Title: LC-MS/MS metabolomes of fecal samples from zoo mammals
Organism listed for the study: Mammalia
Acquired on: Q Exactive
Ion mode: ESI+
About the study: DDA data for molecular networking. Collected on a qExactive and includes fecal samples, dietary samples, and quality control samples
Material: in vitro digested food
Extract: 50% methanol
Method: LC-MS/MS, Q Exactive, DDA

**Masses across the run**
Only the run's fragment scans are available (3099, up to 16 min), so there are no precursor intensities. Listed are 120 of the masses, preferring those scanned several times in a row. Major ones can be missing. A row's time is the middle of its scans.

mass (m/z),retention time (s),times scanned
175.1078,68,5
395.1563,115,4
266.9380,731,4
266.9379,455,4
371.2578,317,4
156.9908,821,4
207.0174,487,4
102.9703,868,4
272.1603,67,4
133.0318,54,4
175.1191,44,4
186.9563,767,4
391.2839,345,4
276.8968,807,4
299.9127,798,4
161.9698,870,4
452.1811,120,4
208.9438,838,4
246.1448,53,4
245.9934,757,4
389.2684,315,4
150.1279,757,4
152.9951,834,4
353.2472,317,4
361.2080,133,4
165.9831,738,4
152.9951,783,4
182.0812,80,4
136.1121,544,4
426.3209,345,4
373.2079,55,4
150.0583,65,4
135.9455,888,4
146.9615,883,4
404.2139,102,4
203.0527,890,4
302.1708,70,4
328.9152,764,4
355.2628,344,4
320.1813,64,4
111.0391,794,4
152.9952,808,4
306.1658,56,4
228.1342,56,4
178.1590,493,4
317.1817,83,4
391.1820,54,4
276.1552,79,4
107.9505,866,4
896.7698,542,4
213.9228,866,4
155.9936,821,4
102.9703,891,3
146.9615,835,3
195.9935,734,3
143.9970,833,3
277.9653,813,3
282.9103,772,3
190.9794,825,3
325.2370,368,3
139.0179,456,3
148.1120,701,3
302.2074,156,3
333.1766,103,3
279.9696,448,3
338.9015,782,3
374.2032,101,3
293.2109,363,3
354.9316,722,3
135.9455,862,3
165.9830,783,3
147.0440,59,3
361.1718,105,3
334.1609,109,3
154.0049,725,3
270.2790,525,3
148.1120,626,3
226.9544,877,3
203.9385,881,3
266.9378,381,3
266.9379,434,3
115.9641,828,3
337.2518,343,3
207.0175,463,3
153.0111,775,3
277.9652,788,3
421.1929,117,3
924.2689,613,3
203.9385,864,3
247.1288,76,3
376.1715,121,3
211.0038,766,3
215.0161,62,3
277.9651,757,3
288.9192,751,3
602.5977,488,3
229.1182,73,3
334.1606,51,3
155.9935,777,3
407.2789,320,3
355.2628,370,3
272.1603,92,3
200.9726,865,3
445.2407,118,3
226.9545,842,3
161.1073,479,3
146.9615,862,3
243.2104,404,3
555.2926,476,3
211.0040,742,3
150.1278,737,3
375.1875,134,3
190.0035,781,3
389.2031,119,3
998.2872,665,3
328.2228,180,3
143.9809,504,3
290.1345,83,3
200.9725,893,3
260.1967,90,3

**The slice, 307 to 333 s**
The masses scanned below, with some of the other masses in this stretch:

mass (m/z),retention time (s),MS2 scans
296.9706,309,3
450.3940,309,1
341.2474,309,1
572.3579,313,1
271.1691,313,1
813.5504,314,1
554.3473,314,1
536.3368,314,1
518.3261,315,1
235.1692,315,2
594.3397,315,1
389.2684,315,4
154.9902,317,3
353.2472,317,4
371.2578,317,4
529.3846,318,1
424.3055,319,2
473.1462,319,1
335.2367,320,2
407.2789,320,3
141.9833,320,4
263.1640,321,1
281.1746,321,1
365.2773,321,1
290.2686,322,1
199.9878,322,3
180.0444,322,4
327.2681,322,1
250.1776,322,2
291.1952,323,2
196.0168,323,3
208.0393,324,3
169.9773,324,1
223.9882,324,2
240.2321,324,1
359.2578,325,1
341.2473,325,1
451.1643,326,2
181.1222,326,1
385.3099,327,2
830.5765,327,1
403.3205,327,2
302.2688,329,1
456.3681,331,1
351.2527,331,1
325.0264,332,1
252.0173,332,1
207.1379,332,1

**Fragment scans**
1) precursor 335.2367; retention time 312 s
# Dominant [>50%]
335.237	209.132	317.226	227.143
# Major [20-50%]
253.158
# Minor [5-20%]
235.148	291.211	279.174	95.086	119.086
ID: Best ion formula, uncertain: C24H31O+. Possibly formed in the source.
Peak formulas, by exact mass:
- 335.237 = C24H31O+ (precursor)
- 317.226 = C24H29+ (H2O lost)
- 291.211 = C22H27+ (C2H4O lost)
- 279.174 = C20H23O+ (C4H8 lost)
- 253.158 = C18H21O+ (C6H10 lost)
- 235.148 = C18H19+
- 227.143 = C16H19O+
- 209.132 = C16H17+
- 119.086 = C9H11+
- 95.086 = C7H11+

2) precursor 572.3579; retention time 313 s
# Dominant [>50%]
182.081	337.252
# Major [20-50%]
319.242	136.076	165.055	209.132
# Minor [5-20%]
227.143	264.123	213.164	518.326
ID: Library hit: Tyr-CA; C33H49NO7; [M+H]+; CC(CCC(=O)NC(Cc1ccc(O)cc1)C(=O)O)C1CCC2C3C(O)CC4CC(O)CCC4(C)C3CC(O)C12C.
Peak formulas, by exact mass:
- 518.326 = C33H44NO4+ (3 H2O lost)
- 337.252 = C24H33O+
- 319.242 = C24H31+
- 264.123 = C14H18NO4+ (piece *C(C)CCC(=O)NC(Cc1ccc(O)cc1)C(=O)O)
- 227.143 = C16H19O+
- 213.164 = C16H21+
- 209.132 = C16H17+
- 182.081 = C9H12NO3+ (piece *NC(Cc1ccc(O)cc1)C(=O)O)
- 165.055 = C9H9O3+ (piece *C(Cc1ccc(O)cc1)C(=O)O)
- 136.076 = C8H10NO+ tyrosine immonium

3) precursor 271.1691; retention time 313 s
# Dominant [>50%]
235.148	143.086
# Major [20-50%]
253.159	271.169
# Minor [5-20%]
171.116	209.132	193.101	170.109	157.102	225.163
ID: Ion formula C18H23O2+; adduct and structure open.
Peak formulas, by exact mass:
- 271.169 = C18H23O2+ (precursor)
- 253.159 = C18H21O+ (H2O lost)
- 235.148 = C18H19+ (2 H2O lost)
- 225.163 = C17H21+ (CH2O2 lost)
- 209.132 = C16H17+ (C2H6O2 lost)
- 193.101 = C15H13+
- 171.116 = C13H15+
- 170.109 = C13H14+•
- 157.102 = C12H13+
- 143.086 = C11H11+

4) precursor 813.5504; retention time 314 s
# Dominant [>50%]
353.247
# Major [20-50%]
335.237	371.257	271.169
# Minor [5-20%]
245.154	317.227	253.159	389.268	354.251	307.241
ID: Ion formula C48H77O10+; adduct and structure open. Likely class: Steroids and steroid derivatives.
Peak formulas, by exact mass:
- 389.268 = C24H37O4+
- 371.257 = C24H35O3+
- 353.247 = C24H33O2+
- 335.237 = C24H31O+
- 317.227 = C24H29+
- 307.241 = C23H31+
- 271.169 = C18H23O2+
- 253.159 = C18H21O+
- 245.154 = C16H21O2+

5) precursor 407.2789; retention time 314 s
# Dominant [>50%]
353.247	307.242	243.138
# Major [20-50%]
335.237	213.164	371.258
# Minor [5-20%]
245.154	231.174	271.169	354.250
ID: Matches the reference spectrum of 3-alpha-7-beta-12-keto. Formula C24H38O5, ion [M+H]+, structure CC(CCC(=O)O)C1CCC2C3C(O)CC4CC(O)CCC4(C)C3CC(=O)C12C.
Peak formulas, by exact mass:
- 371.258 = C24H35O3+ (2 H2O lost)
- 353.247 = C24H33O2+ (3 H2O lost)
- 335.237 = C24H31O+
- 307.242 = C23H31+
- 245.154 = C16H21O2+
- 231.174 = C16H23O+
- 213.164 = C16H21+

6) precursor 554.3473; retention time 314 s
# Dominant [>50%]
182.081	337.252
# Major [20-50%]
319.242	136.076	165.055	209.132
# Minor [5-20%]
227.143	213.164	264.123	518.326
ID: Appears at about the same time as scan 2, and the two masses fit one molecule, C33H49NO7, as [M+H]+ there and [M+H-H2O]+ here. Level 2: Tyr-CA | C33H49NO7 | [M+H-H2O]+ | CC(CCC(=O)NC(Cc1ccc(O)cc1)C(=O)O)C1CCC2C3C(O)CC4CC(O)CCC4(C)C3CC(O)C12C.
Peak formulas, by exact mass:
- 518.326 = C33H44NO4+ (2 H2O lost)
- 337.252 = C24H33O+
- 319.242 = C24H31+
- 264.123 = C14H18NO4+ (piece *C(C)CCC(=O)NC(Cc1ccc(O)cc1)C(=O)O)
- 227.143 = C16H19O+
- 213.164 = C16H21+
- 209.132 = C16H17+
- 182.081 = C9H12NO3+ (piece *NC(Cc1ccc(O)cc1)C(=O)O)
- 165.055 = C9H9O3+ (piece *C(Cc1ccc(O)cc1)C(=O)O)
- 136.076 = C8H10NO+ tyrosine immonium

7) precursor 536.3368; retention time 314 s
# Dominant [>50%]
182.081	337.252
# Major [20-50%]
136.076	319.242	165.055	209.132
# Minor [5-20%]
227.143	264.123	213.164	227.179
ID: Elutes with scan 2, and together they fit one molecule, C33H49NO7, as [M+H]+ there and [M+H-2H2O]+ here. Tyr-CA, C33H49NO7, [M+H-2H2O]+, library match (level 2). SMILES CC(CCC(=O)NC(Cc1ccc(O)cc1)C(=O)O)C1CCC2C3C(O)CC4CC(O)CCC4(C)C3CC(O)C12C.
Peak formulas, by exact mass:
- 337.252 = C24H33O+
- 319.242 = C24H31+
- 264.123 = C14H18NO4+ (piece *C(C)CCC(=O)NC(Cc1ccc(O)cc1)C(=O)O)
- 227.179 = C17H23+
- 227.143 = C16H19O+
- 213.164 = C16H21+
- 209.132 = C16H17+
- 182.081 = C9H12NO3+ (piece *NC(Cc1ccc(O)cc1)C(=O)O)
- 165.055 = C9H9O3+ (piece *C(Cc1ccc(O)cc1)C(=O)O)
- 136.076 = C8H10NO+ tyrosine immonium

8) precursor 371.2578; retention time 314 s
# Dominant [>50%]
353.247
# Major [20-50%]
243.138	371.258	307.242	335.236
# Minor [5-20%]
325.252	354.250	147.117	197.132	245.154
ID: Comes out with scan 5, and together they fit one molecule, C24H38O5, as [M+H]+ there and [M+H-2H2O]+ here. That would make the ion C24H35O3+.
Peak formulas, by exact mass:
- 371.258 = C24H35O3+ (precursor)
- 353.247 = C24H33O2+ (H2O lost)
- 335.236 = C24H31O+ (2 H2O lost)
- 325.252 = C23H33O+ (CH2O2 lost)
- 307.242 = C23H31+ (CH2O2 + H2O lost)
- 245.154 = C16H21O2+
- 243.138 = C16H19O2+
- 197.132 = C15H17+
- 147.117 = C11H15+

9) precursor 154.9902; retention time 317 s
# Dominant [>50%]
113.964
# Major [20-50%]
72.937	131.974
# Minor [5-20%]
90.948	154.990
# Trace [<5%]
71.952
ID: Reads as inorganic or metal-containing ion.

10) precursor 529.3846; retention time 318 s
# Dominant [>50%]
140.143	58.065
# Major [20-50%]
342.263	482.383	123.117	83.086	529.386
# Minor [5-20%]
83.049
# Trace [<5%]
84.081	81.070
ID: C28H53N2O7+; most likely C28H52N2O7 as [M+H]+. No structure assigned.
Peak formulas, by exact mass:
- 529.386 = C28H53N2O7+ (precursor)
- 342.263 = C19H36NO4+
- 140.143 = C9H18N+
- 123.117 = C9H15+
- 84.081 = C5H10N+
- 83.086 = C6H11+
- 83.049 = C5H7O+
- 81.070 = C6H9+
- 58.065 = C3H8N+

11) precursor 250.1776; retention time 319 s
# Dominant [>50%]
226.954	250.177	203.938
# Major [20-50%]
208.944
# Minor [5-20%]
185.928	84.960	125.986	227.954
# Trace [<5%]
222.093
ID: Reads as inorganic or metal-containing ion.

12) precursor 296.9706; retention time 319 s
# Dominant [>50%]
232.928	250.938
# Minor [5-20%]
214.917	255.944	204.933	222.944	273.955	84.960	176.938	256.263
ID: Reads as inorganic or metal-containing ion.

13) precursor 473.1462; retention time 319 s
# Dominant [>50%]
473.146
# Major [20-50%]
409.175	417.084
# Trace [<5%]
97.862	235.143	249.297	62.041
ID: Best ion formula, uncertain: C23H23ClN6NaO2+.
Peak formulas, by exact mass:
- 473.146 = C23H23ClN6NaO2+ (precursor)
- 417.084 = C19H15ClN6NaO2+ (C4H8 lost)
- 409.175 = C22H22N6NaO+ (CHClO lost)
Ranked candidates for C23H23ClN6O2 [M+Na]+:
- Suvorexant, Cc1ccc(-n2nccn2)c(C(=O)N2CCN(c3nc4cc(Cl)ccc4o3)CCC2C)c1: 10%
- something else: 90%

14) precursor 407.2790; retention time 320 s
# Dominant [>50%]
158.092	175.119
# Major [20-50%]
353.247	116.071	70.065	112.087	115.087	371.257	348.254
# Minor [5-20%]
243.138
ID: Neutral losses: 2 H2O to 371.257, 3 H2O to 353.247. Small ions: 158.092 C6H12N3O2+, 116.071 C5H10NO2+, 115.087 C5H11N2O+, 112.087 C5H10N3+, 70.065 C4H8N+.

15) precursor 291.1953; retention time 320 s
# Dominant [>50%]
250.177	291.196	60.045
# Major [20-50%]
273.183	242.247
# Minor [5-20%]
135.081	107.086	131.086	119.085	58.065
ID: C18H27O3+; most likely C18H26O3 as [M+H]+. No structure assigned.

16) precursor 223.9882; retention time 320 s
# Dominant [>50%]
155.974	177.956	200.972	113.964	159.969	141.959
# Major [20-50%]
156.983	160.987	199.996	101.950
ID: Reads as inorganic or metal-containing ion.

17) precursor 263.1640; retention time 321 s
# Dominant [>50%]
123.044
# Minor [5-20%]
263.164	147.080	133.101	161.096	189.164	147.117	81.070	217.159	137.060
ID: Ion formula C16H23O3+; adduct and structure open.
Peak formulas, by exact mass:
- 263.164 = C16H23O3+ (precursor)
- 217.159 = C15H21O+ (CH2O2 lost)
- 189.164 = C14H21+ (C2H2O3 lost)
- 161.096 = C11H13O+
- 147.117 = C11H15+
- 147.080 = C10H11O+
- 137.060 = C8H9O2+
- 133.101 = C10H13+
- 123.044 = C7H7O2+
- 81.070 = C6H9+

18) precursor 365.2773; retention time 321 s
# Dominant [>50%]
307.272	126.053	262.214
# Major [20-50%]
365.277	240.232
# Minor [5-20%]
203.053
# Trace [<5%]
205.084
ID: [M+Na]+ of C19H38N2O3: Lauramidopropyl betaine, CCCCCCCCCCCC(=O)NCCC[N+](C)(C)CC(=O)[O-], or an isomer much like it. Likely class: Carboxylic acids and derivatives.
Peak formulas, by exact mass:
- 365.277 = C19H38N2NaO3+ (precursor)
- 307.272 = C17H36N2NaO+ (C2H2O2 lost)
- 262.214 = C15H29NNaO+
- 240.232 = C15H30NO+
- 126.053 = C4H9NNaO2+

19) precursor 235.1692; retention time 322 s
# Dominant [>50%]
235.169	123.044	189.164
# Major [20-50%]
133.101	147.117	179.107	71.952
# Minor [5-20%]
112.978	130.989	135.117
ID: C15H23O2+; most likely C15H22O2 as [M+H]+. No structure assigned.
Peak formulas, by exact mass:
- 235.169 = C15H23O2+ (precursor)
- 189.164 = C14H21+ (CH2O2 lost)
- 179.107 = C11H15O2+ (C4H8 lost)
- 147.117 = C11H15+ (C4H8O2 lost)
- 135.117 = C10H15+
- 133.101 = C10H13+
- 123.044 = C7H7O2+
Ranked candidates for C15H22O2 [M+H]+:
- Valerenic acid, CC(=CC1CCC(C)C2CCC(C)=C12)C(=O)O: 48%
- CC1CCC(C(C)C)C2=C1CCC(C(=O)O)=C2: 3%
- something else: 49%

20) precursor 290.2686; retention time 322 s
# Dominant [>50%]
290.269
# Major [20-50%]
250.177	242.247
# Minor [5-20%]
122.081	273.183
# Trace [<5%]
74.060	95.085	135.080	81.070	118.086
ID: C16H36NO3+; most likely C16H35NO3 as [M+H]+. No structure assigned. This scan alone may not settle the call.
Peak formulas, by exact mass:
- 290.269 = C16H36NO3+ (precursor)
- 242.247 = C15H32NO+ (CH4O2 lost)
- 122.081 = C4H12NO3+
- 118.086 = C5H12NO2+
- 95.085 = C7H11+
- 81.070 = C6H9+
- 74.060 = C3H8NO+

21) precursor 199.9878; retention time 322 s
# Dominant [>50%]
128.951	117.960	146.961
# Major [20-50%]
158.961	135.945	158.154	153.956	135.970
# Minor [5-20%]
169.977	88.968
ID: Reads as inorganic or metal-containing ion.

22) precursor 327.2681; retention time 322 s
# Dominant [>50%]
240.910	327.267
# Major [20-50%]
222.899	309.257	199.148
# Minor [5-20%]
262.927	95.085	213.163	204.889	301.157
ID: Neutral losses: H2O to 309.257. Small ions: 95.085 C7H11+.

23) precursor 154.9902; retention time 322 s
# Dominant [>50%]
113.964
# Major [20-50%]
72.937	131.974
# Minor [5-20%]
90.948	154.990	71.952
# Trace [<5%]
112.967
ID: Reads as inorganic or metal-containing ion.

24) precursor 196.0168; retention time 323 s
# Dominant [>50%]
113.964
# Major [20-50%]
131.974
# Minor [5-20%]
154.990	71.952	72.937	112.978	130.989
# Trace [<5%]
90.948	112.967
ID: Reads as inorganic or metal-containing ion.

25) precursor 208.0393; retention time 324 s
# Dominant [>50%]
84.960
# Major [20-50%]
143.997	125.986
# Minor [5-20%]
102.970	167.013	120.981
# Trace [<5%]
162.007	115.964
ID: Likely calcium adduct ion: CaC7H10N3O2+.

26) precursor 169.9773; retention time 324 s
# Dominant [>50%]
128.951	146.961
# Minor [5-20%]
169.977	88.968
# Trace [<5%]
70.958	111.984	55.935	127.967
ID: Reads as inorganic or metal-containing ion.

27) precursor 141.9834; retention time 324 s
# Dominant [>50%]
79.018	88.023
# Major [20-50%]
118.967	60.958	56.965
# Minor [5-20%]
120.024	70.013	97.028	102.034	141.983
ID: Small ions: 79.018 C5H3O+.

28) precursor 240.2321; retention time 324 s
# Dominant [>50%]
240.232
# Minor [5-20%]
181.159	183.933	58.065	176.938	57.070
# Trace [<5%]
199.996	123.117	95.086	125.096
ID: Ion formula C15H30NO+; adduct and structure open.
Peak formulas, by exact mass:
- 240.232 = C15H30NO+ (precursor)
- 181.159 = C12H21O+ (C3H9N lost)
- 125.096 = C8H13O+
- 123.117 = C9H15+
- 95.086 = C7H11+
- 58.065 = C3H8N+
- 57.070 = C4H9+

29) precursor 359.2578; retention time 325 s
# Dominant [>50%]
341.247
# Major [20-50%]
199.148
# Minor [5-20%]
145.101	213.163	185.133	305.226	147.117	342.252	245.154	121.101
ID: Ion formula C23H35O3+; adduct and structure open. Likely class: Steroids and steroid derivatives.
Peak formulas, by exact mass:
- 341.247 = C23H33O2+ (H2O lost)
- 305.226 = C23H29+ (3 H2O lost)
- 245.154 = C16H21O2+
- 213.163 = C16H21+
- 199.148 = C15H19+
- 185.133 = C14H17+
- 147.117 = C11H15+
- 145.101 = C11H13+
- 121.101 = C9H13+

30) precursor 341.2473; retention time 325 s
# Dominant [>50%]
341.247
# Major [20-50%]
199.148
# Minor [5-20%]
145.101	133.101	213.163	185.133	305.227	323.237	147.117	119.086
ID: Ion formula C23H33O2+; adduct and structure open.
Peak formulas, by exact mass:
- 341.247 = C23H33O2+ (precursor)
- 323.237 = C23H31O+ (H2O lost)
- 305.227 = C23H29+ (2 H2O lost)
- 213.163 = C16H21+
- 199.148 = C15H19+
- 185.133 = C14H17+
- 147.117 = C11H15+
- 145.101 = C11H13+
- 133.101 = C10H13+
- 119.086 = C9H11+

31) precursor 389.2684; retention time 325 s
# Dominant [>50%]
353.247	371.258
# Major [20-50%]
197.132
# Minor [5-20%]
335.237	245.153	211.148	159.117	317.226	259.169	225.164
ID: Comes out with scan 5, and the two masses fit one molecule, C24H38O5, as [M+H]+ there and [M+H-H2O]+ here. The ion is then C24H37O4+.
Peak formulas, by exact mass:
- 371.258 = C24H35O3+ (H2O lost)
- 353.247 = C24H33O2+ (2 H2O lost)
- 335.237 = C24H31O+ (3 H2O lost)
- 317.226 = C24H29+
- 259.169 = C17H23O2+
- 245.153 = C16H21O2+
- 225.164 = C17H21+
- 211.148 = C16H19+
- 197.132 = C15H17+
- 159.117 = C12H15+

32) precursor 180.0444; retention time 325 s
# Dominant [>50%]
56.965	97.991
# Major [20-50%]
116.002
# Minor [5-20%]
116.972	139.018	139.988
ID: Likely calcium adduct ion: CaC6H10N3O+.

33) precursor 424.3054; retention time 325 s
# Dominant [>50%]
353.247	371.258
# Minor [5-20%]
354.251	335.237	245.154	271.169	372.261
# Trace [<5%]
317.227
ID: Appears at about the same time as scan 5, and together they fit one molecule, C24H38O5, as [M+H]+ there and [M+NH4]+ here. Going by this scan only: [M+NH4]+ of C24H38O5; probably 3-Dehydrocholic acid, CC(CCC(=O)O)C1CCC2C3C(O)CC4CC(=O)CCC4(C)C3CC(O)C12C or a near isomer.
Peak formulas, by exact mass:
- 371.258 = C24H35O3+ (2 H2O + NH3 lost)
- 353.247 = C24H33O2+
- 335.237 = C24H31O+
Ranked candidates for C24H38O5 [M+NH4]+:
- 3-Dehydrocholic acid, CC(CCC(=O)O)C1CCC2C3C(O)CC4CC(=O)CCC4(C)C3CC(O)C12C: 38%
- something else: 62%

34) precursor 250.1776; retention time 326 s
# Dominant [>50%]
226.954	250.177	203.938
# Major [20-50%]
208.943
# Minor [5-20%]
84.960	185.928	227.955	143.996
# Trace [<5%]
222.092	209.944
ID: Reads as inorganic or metal-containing ion.

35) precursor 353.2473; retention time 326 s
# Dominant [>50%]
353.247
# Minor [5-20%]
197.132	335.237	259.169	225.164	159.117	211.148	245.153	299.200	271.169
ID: Ion formula C24H33O2+; adduct and structure open. Possibly formed in the source.
Peak formulas, by exact mass:
- 353.247 = C24H33O2+ (precursor)
- 335.237 = C24H31O+ (H2O lost)
- 299.200 = C20H27O2+ (C4H6 lost)
- 271.169 = C18H23O2+ (C6H10 lost)
- 259.169 = C17H23O2+ (C7H10 lost)
- 245.153 = C16H21O2+
- 225.164 = C17H21+
- 211.148 = C16H19+
- 197.132 = C15H17+
- 159.117 = C12H15+

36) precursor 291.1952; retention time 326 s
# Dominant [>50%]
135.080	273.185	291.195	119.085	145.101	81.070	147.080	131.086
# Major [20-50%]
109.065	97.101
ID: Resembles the [M+H-2H2O]+ spectrum of FA 18:2;O3 (m/z 293.2111); the precursor differs by -H2. That gives C18H27O3+. The formula is firmer than the structure.
Peak formulas, by exact mass:
- 291.195 = C18H27O3+ (precursor)
- 273.185 = C18H25O2+ (H2O lost)
- 147.080 = C10H11O+
- 145.101 = C11H13+
- 135.080 = C9H11O+
- 131.086 = C10H11+
- 119.085 = C9H11+
- 109.065 = C7H9O+
- 97.101 = C7H13+
- 81.070 = C6H9+

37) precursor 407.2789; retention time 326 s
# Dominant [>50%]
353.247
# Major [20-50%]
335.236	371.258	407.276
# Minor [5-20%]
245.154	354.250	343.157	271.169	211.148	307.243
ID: [M+H]+ of C24H38O5; best candidate, uncertain: 3-alpha-7-beta-12-keto, CC(CCC(=O)O)C1CCC2C3C(O)CC4CC(O)CCC4(C)C3CC(=O)C12C.
Peak formulas, by exact mass:
- 407.276 = C24H39O5+ (precursor)
- 371.258 = C24H35O3+ (2 H2O lost)
- 353.247 = C24H33O2+ (3 H2O lost)
- 245.154 = C16H21O2+
- 211.148 = C16H19+
Ranked candidates for C24H38O5 [M+H]+:
- 3-alpha-7-beta-12-keto, CC(CCC(=O)O)C1CCC2C3C(O)CC4CC(O)CCC4(C)C3CC(=O)C12C: 59%
- 3alpha,12beta-Dihydroxy-11-oxo-5beta-cholan-24-oic Acid, CC(CCC(=O)O)C1CCC2C3CCC4CC(O)CCC4(C)C3C(=O)C(O)C12C: 4%
- 3alpha,9alpha-Dihydroxy-11-oxo-5beta-cholan-24-oic Acid, CC(CCC(=O)O)C1CCC2C3CCC4CC(O)CCC4(C)C3(O)C(=O)CC12C: 3%
- CC(CCC(=O)O)C1CCC2C3C(O)C(=O)C4CC(O)CCC4(C)C3CCC12C: 3%
- something else: 31%

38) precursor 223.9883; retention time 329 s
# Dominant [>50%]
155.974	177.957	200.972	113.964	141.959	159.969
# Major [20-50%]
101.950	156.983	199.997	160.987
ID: Reads as inorganic or metal-containing ion.

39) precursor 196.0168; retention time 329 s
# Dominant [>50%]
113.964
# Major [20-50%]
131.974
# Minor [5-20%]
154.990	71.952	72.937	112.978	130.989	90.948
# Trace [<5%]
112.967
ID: Reads as inorganic or metal-containing ion.

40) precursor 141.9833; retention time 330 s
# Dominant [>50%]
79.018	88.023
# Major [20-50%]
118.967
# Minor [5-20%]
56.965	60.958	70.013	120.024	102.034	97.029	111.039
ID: Small ions: 79.018 C5H3O+.

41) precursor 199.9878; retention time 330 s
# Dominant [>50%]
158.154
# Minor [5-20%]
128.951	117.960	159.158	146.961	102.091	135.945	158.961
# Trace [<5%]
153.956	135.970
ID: Reads as inorganic or metal-containing ion.

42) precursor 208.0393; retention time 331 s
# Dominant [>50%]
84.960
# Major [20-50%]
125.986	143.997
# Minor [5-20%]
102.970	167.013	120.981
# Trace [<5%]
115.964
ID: Likely calcium adduct ion: CaC7H10N3O2+.

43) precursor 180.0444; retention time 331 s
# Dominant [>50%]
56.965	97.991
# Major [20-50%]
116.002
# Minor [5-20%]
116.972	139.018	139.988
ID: Likely calcium adduct ion: CaC6H10N3O+.

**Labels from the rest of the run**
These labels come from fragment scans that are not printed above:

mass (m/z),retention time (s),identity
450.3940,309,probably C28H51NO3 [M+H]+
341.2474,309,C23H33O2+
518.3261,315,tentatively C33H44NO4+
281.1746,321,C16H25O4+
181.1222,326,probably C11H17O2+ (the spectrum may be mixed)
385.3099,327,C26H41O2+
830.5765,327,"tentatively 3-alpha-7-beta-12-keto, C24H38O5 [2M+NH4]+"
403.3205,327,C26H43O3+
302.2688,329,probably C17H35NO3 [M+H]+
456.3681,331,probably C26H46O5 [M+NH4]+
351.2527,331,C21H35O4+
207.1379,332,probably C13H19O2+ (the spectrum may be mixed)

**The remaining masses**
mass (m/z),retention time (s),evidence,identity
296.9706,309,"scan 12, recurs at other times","probably an inorganic or metal-containing ion (perhaps background, or a peak's tail)"
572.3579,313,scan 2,"putatively Tyr-CA, C33H49NO7 [M+H]+"
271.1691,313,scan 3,C18H23O2+
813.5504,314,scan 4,C48H77O10+
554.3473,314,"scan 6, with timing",probably [M+H-H2O]+ of the molecule that gives 572.3579 (putatively Tyr-CA)
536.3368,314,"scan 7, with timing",probably [M+H-2H2O]+ of the molecule that gives 572.3579 (putatively Tyr-CA)
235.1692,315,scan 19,probably C15H22O2 [M+H]+
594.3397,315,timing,probably [M+Na]+ of the molecule that gives 572.3579 (putatively Tyr-CA)
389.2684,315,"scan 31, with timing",probably [M+H-H2O]+ of the molecule that gives 407.2789 (putatively 3-alpha-7-beta-12-keto)
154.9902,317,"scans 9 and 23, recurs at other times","probably an inorganic or metal-containing ion (perhaps background, or a peak's tail)"
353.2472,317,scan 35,C24H33O2+
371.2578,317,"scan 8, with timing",probably [M+H-2H2O]+ of the molecule that gives 407.2789 (putatively 3-alpha-7-beta-12-keto)
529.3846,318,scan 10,probably C28H52N2O7 [M+H]+
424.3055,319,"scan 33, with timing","likely 3-Dehydrocholic acid or an isomer, C24H38O5 [M+NH4]+, though it may just be [M+NH4]+ of the molecule that gives 407.2789 (putatively 3-alpha-7-beta-12-keto)"
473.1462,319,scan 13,tentatively C23H23ClN6NaO2+
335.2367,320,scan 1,tentatively C24H31O+
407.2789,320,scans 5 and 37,"putatively 3-alpha-7-beta-12-keto, C24H38O5 [M+H]+"
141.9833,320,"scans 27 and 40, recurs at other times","not assigned (perhaps background, or a peak's tail)"
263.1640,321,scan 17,C16H23O3+
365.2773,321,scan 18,"Lauramidopropyl betaine or an isomer, C19H38N2O3 [M+Na]+, usually a lab contaminant"
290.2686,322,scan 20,probably C16H35NO3 [M+H]+
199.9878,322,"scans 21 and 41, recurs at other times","probably an inorganic or metal-containing ion (perhaps background, or a peak's tail)"
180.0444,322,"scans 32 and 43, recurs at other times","probably a calcium adduct ion (perhaps background, or a peak's tail)"
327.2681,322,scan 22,not assigned
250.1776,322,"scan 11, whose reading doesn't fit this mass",not assigned
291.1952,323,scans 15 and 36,probably C18H26O3 [M+H]+
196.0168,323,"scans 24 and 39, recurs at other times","probably an inorganic or metal-containing ion (perhaps background, or a peak's tail)"
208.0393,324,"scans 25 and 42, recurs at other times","probably a calcium adduct ion (perhaps background, or a peak's tail)"
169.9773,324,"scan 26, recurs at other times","probably an inorganic or metal-containing ion (perhaps background, or a peak's tail)"
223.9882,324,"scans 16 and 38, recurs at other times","probably an inorganic or metal-containing ion (perhaps background, or a peak's tail)"
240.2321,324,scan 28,C15H30NO+
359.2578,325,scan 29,C23H35O3+
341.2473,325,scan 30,C23H33O2+
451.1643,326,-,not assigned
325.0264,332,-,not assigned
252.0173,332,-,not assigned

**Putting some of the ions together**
- At 313 s, 4 masses probably come from one molecule, putatively Tyr-CA (C33H49NO7): 572.3579 [M+H]+, 594.3397 [M+Na]+, 554.3473 [M+H-H2O]+ and 536.3368 [M+H-2H2O]+.
- At 320 s, 3 masses probably come from one molecule, putatively 3-alpha-7-beta-12-keto (C24H38O5): 407.2789 [M+H]+, 389.2684 [M+H-H2O]+ and 371.2578 [M+H-2H2O]+.